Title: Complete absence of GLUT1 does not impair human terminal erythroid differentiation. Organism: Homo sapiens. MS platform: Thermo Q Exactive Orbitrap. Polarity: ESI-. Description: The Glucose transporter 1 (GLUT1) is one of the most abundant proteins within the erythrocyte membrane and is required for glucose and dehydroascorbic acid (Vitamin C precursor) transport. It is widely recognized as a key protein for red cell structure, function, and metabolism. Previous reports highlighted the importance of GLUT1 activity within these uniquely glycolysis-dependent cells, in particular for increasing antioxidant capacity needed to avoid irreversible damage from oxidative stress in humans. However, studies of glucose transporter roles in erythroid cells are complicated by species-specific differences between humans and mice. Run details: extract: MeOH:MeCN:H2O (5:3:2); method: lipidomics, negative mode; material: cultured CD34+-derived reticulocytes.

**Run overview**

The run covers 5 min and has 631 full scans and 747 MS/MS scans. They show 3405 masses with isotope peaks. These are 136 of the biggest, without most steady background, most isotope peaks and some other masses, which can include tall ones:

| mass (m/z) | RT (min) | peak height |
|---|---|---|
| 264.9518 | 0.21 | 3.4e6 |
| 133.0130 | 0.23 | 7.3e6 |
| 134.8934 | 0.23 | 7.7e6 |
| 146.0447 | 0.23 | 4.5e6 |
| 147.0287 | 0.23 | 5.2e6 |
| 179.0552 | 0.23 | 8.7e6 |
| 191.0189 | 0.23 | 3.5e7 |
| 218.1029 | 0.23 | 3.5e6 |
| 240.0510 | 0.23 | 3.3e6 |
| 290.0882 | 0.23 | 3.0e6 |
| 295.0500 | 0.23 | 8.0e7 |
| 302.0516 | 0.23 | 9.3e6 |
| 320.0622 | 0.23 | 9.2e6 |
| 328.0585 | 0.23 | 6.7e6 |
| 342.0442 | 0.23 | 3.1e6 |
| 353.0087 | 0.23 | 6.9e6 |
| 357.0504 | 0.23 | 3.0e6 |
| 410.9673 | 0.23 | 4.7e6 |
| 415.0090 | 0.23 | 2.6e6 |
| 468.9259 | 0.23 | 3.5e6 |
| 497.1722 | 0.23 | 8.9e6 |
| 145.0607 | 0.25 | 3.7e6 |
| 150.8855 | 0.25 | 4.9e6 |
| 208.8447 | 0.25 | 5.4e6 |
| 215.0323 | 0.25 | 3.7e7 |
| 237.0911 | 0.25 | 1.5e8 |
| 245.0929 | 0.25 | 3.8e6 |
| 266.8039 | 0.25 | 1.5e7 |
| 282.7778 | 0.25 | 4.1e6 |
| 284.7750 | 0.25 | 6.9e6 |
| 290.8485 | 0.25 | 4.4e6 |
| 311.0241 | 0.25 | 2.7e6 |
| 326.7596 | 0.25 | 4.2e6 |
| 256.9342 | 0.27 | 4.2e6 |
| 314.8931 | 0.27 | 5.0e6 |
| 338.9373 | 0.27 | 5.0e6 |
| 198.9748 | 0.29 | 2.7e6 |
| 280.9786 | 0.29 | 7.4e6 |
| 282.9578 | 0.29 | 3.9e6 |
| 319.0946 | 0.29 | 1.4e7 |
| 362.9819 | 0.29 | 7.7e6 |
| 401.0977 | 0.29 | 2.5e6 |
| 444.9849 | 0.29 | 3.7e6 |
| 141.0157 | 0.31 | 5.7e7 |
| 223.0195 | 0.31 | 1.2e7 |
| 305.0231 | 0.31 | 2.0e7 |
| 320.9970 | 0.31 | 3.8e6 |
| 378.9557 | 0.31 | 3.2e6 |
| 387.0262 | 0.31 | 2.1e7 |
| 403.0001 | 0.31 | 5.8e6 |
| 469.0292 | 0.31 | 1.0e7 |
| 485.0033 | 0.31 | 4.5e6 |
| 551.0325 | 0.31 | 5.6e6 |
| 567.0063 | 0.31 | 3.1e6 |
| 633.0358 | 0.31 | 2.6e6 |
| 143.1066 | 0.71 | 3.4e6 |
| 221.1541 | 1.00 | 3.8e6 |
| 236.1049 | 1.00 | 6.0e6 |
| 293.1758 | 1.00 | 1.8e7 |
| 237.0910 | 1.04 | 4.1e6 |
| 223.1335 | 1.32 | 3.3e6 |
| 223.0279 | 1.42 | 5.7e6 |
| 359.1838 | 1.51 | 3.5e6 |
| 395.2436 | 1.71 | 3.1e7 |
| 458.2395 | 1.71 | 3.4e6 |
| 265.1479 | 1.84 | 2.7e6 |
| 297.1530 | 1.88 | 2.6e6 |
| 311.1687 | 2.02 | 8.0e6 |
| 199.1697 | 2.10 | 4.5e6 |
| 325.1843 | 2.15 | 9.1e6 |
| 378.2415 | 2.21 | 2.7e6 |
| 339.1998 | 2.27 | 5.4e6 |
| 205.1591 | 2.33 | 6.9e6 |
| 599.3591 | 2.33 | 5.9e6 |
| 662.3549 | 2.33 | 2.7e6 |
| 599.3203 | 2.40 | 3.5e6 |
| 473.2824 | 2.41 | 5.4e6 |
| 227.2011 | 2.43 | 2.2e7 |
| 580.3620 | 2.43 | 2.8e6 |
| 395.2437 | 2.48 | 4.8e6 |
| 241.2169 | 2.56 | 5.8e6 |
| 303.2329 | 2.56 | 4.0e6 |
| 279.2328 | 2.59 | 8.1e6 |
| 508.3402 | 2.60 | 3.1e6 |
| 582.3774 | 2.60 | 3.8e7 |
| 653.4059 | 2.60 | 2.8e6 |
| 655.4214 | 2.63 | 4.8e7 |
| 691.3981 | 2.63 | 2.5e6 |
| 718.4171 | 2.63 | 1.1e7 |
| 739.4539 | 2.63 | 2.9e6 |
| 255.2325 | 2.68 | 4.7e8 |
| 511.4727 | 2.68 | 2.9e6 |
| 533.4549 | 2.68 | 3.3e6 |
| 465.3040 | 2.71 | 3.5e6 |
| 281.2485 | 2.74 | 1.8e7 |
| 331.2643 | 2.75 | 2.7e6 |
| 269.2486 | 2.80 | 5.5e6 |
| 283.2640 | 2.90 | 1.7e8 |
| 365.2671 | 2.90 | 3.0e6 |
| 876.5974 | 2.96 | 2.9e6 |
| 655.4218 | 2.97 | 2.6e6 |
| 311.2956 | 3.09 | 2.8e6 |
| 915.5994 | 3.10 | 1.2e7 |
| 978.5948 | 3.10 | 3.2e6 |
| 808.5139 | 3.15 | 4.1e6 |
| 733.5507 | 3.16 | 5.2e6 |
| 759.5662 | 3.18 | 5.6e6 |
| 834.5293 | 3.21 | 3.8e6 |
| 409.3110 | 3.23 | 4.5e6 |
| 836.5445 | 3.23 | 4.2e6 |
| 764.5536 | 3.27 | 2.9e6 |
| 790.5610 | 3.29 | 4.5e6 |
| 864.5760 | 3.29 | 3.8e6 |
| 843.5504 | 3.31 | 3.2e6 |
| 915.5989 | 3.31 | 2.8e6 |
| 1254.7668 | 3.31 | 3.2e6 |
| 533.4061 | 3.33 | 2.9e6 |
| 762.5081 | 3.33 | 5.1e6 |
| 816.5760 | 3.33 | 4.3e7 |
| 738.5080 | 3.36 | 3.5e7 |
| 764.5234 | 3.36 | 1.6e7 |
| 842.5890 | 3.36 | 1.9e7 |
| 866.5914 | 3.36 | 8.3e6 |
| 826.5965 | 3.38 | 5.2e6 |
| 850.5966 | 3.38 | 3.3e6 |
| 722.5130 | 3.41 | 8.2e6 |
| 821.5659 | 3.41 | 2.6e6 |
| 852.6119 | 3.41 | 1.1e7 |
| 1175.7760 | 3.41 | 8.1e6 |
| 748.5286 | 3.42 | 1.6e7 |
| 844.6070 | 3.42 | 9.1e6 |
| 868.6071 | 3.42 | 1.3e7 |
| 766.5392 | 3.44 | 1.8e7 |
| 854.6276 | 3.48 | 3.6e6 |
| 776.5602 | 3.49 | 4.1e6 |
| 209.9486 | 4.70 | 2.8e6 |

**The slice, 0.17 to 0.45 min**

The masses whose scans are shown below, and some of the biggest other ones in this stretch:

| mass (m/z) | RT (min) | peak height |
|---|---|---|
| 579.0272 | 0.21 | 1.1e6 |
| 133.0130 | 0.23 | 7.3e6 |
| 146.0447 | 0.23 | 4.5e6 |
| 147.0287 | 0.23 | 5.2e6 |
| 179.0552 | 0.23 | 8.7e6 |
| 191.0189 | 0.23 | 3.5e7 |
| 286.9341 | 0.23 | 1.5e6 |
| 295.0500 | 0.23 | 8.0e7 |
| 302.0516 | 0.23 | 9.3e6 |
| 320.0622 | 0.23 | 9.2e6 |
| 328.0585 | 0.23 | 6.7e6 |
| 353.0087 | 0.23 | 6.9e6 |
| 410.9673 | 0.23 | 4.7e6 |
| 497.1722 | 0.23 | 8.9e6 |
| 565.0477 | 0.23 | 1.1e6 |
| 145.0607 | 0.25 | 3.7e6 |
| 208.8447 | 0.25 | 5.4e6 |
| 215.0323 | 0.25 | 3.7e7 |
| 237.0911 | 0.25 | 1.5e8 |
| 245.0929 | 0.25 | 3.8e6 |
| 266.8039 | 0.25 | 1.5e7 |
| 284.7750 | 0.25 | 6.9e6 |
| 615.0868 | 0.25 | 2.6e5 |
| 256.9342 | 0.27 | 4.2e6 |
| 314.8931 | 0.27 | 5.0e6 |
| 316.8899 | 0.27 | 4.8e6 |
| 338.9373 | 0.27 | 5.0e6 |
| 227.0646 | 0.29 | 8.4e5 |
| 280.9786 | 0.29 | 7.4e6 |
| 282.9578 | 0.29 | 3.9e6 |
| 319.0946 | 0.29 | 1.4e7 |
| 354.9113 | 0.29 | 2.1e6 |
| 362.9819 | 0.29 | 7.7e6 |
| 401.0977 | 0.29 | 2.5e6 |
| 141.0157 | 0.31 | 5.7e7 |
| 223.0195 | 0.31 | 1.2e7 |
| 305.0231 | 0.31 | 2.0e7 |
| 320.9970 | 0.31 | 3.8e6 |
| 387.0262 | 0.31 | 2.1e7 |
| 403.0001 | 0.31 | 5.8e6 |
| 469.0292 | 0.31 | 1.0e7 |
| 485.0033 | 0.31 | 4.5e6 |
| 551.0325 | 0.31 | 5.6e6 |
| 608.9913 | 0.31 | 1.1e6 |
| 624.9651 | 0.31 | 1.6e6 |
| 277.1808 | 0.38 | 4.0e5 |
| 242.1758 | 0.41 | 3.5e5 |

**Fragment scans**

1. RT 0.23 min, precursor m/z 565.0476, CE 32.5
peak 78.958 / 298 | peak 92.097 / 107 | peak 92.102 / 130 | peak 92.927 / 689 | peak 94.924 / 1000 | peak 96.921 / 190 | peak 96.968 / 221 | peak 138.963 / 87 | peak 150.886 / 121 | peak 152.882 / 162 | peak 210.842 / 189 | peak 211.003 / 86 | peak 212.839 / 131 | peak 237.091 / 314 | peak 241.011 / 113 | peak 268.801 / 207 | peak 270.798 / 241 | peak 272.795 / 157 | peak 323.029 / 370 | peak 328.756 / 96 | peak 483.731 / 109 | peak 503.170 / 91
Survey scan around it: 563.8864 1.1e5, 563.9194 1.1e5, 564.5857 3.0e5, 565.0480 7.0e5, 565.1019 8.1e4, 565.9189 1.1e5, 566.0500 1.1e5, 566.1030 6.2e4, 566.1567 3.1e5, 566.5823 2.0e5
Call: Likely formula C15H24N2O17P2 ([M-H]-, ion C15H23N2O17P2-). Much of the strong signal is not assigned to this ion.

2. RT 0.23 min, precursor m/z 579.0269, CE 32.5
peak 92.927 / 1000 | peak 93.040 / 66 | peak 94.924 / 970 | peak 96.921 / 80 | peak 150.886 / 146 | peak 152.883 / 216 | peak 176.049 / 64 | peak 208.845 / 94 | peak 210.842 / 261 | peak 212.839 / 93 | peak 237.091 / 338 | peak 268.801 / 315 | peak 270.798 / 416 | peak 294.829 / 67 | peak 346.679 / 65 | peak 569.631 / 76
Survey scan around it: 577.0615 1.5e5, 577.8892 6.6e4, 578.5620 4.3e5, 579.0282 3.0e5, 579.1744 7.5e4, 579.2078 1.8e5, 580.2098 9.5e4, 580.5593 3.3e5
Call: Reads as inorganic or metal-containing ion. The spectrum may be mixed.

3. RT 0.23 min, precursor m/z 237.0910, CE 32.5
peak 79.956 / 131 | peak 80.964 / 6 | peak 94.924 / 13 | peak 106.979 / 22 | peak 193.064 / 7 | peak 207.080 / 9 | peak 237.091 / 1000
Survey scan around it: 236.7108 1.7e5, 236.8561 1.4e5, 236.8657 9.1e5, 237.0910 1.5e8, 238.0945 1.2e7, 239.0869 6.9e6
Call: The ion is C8H17N2O4S-. This scan alone may not settle the call.

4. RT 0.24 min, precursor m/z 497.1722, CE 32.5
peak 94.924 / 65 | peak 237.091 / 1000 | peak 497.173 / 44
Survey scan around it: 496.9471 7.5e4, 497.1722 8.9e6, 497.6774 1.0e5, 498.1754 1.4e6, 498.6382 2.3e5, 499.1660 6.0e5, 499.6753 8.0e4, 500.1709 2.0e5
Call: Formula candidates: C29H25N2O6- 0.21.

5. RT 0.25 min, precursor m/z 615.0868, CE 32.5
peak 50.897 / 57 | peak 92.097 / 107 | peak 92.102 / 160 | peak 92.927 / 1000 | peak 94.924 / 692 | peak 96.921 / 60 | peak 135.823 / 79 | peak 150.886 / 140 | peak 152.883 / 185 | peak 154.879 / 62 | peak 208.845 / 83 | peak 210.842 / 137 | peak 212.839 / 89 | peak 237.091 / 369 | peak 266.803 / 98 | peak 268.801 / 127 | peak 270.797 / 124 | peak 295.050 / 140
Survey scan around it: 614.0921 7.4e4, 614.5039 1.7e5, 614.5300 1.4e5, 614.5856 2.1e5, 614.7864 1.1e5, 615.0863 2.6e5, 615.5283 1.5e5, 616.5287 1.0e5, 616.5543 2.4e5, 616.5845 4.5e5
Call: Reads as inorganic or metal-containing ion. The spectrum may be mixed.

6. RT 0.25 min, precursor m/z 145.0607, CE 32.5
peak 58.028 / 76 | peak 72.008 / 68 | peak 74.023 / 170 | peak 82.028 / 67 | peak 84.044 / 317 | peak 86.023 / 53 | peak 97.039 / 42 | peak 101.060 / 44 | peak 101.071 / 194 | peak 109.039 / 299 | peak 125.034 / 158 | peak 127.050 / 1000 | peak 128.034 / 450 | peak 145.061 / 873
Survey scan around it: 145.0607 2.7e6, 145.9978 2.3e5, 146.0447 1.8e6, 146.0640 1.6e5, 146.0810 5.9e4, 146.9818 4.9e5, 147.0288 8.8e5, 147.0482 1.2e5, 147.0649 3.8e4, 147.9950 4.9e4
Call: Neutral losses: NH3 to 128.034, H2O to 127.050, 2 H2O to 109.039, CO2 to 101.071.

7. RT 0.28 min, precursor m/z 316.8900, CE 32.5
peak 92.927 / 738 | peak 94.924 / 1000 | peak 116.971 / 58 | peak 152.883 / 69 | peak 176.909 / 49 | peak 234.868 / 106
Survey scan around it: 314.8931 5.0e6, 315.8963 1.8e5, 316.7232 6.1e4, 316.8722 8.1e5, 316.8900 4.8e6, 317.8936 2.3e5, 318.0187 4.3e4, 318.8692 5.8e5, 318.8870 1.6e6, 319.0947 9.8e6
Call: Reads as inorganic or metal-containing ion.

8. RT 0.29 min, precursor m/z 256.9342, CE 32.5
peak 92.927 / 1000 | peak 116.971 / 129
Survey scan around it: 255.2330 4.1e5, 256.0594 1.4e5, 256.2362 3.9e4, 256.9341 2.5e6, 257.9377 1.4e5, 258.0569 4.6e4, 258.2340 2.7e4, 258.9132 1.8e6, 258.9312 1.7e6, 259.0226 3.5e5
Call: Reads as inorganic or metal-containing ion. This scan alone may not settle the call.

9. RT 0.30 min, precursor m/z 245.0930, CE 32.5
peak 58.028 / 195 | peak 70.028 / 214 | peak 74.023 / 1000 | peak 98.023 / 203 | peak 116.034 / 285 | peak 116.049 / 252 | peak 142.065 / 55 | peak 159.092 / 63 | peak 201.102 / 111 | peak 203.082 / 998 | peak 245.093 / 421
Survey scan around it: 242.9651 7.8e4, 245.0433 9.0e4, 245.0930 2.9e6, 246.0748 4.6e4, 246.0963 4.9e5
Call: Ion formula probably C13H13N2O3-. The call may need more than this one scan.
Assigned peaks: m/z 245.093 precursor; m/z 203.082 C11H11N2O2- (C2H2O lost); m/z 201.102 C12H13N2O- (CO2 lost); m/z 159.092 C10H11N2- (C3H2O3 lost); m/z 142.065 C10H8N-; m/z 116.049 C8H6N-; m/z 116.034 C4H6NO3-; m/z 98.023 C4H4NO2-

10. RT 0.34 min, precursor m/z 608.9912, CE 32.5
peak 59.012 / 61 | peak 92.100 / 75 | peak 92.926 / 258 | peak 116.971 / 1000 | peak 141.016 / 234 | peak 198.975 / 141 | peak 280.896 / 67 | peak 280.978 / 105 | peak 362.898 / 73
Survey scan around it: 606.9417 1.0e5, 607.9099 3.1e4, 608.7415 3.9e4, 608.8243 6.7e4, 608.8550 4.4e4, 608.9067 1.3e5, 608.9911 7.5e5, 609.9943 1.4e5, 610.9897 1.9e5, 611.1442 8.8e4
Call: Reads as inorganic or metal-containing ion.

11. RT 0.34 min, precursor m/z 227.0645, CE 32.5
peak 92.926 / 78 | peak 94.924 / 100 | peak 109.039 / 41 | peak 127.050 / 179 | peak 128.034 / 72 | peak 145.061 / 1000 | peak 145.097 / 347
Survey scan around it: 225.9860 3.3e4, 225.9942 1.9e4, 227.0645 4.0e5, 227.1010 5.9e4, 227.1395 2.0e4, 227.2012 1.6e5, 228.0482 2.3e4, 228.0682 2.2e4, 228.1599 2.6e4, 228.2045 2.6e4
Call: Not annotated.

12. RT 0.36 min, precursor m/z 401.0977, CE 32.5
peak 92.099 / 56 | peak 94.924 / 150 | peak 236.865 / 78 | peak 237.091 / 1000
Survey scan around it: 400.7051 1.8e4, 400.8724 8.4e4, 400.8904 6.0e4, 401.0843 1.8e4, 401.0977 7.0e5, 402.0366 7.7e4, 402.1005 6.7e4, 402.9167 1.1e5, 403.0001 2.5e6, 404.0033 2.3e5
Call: No annotation.

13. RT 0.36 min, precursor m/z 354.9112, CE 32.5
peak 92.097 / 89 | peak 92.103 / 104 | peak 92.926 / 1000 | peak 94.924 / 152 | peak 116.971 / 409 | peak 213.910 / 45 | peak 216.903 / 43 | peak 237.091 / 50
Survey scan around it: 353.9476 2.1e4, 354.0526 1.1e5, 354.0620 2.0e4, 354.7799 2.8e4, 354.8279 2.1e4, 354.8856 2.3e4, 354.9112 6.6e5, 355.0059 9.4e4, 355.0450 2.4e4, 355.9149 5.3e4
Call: Reads as inorganic or metal-containing ion.

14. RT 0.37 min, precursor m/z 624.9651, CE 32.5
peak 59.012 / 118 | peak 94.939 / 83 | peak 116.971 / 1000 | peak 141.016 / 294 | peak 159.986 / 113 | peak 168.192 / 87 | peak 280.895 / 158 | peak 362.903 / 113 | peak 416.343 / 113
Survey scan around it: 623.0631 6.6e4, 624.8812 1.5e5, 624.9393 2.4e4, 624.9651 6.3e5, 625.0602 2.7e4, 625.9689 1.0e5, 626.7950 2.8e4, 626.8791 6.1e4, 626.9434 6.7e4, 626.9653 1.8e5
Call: Reads as inorganic or metal-containing ion.

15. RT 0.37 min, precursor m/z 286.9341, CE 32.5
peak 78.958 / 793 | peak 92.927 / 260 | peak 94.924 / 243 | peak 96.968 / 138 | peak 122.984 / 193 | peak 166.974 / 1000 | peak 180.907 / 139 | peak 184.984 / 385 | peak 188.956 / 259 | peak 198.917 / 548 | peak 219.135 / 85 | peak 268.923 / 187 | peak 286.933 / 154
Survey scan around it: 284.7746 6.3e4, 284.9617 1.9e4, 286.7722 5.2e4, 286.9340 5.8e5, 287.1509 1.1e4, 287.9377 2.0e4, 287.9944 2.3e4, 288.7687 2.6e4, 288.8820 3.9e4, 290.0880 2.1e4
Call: The ion is C3H6NaO10P2-. Another ion of the same compound would help confirm this.

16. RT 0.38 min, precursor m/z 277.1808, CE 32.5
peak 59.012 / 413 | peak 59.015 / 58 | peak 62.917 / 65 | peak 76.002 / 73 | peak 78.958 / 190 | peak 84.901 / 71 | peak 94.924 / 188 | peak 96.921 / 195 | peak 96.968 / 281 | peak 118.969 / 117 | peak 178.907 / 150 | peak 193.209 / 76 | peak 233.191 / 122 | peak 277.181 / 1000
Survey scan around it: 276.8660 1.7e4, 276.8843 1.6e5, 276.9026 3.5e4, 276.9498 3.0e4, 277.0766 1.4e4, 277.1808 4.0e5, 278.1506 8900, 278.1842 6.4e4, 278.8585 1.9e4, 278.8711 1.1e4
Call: Ion formula probably C17H25O3-. This scan alone may not settle the call.

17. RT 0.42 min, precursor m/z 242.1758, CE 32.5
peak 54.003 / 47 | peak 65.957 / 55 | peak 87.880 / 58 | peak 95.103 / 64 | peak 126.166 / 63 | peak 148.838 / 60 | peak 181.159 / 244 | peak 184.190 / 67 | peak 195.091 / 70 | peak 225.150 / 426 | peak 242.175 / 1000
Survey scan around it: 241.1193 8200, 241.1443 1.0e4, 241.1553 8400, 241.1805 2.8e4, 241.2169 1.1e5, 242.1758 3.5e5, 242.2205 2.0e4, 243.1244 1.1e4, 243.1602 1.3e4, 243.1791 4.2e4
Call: Ion formula probably C13H24NO3-.

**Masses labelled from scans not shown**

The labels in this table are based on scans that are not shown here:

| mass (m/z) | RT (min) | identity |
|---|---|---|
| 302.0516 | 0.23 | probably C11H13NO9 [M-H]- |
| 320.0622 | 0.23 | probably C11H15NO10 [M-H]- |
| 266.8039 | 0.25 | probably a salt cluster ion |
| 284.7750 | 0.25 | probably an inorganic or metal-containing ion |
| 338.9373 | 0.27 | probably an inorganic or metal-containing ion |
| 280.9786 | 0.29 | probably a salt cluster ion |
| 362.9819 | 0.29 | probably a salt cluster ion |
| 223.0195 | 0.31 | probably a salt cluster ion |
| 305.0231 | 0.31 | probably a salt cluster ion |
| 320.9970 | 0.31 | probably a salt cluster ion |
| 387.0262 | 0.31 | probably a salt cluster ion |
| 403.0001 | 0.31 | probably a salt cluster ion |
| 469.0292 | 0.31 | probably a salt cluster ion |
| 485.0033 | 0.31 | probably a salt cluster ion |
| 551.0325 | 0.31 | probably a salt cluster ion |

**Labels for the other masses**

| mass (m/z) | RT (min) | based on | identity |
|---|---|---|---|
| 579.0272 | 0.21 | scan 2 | probably an inorganic or metal-containing ion |
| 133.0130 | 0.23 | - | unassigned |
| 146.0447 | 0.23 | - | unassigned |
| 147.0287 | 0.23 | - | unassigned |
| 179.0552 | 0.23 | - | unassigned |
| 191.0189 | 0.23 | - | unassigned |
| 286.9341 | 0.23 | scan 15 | probably C3H6NaO10P2- |
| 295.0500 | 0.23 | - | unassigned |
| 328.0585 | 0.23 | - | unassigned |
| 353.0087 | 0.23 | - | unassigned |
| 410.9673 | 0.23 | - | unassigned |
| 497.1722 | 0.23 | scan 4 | unassigned |
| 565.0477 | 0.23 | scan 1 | probably C15H24N2O17P2 [M-H]- (the spectrum may be mixed) |
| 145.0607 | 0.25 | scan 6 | unassigned |
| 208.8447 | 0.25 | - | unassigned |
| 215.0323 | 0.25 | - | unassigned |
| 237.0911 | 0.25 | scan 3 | probably C8H17N2O4S- |
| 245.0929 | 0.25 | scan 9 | tentatively C13H13N2O3- |
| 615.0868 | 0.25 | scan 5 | probably an inorganic or metal-containing ion |
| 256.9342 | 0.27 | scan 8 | probably an inorganic or metal-containing ion |
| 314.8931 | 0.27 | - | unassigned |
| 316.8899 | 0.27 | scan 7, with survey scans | probably an isotope peak of 314.8931 |
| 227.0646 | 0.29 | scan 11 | unassigned |
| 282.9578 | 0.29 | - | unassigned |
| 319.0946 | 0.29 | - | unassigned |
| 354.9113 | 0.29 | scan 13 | probably an inorganic or metal-containing ion |
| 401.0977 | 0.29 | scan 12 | unassigned |
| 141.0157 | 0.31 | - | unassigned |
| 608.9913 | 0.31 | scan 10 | probably an inorganic or metal-containing ion |
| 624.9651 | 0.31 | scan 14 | probably an inorganic or metal-containing ion |
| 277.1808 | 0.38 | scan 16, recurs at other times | tentatively C17H25O3- (perhaps background, or a peak's tail) |
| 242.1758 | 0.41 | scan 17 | tentatively C13H24NO3- |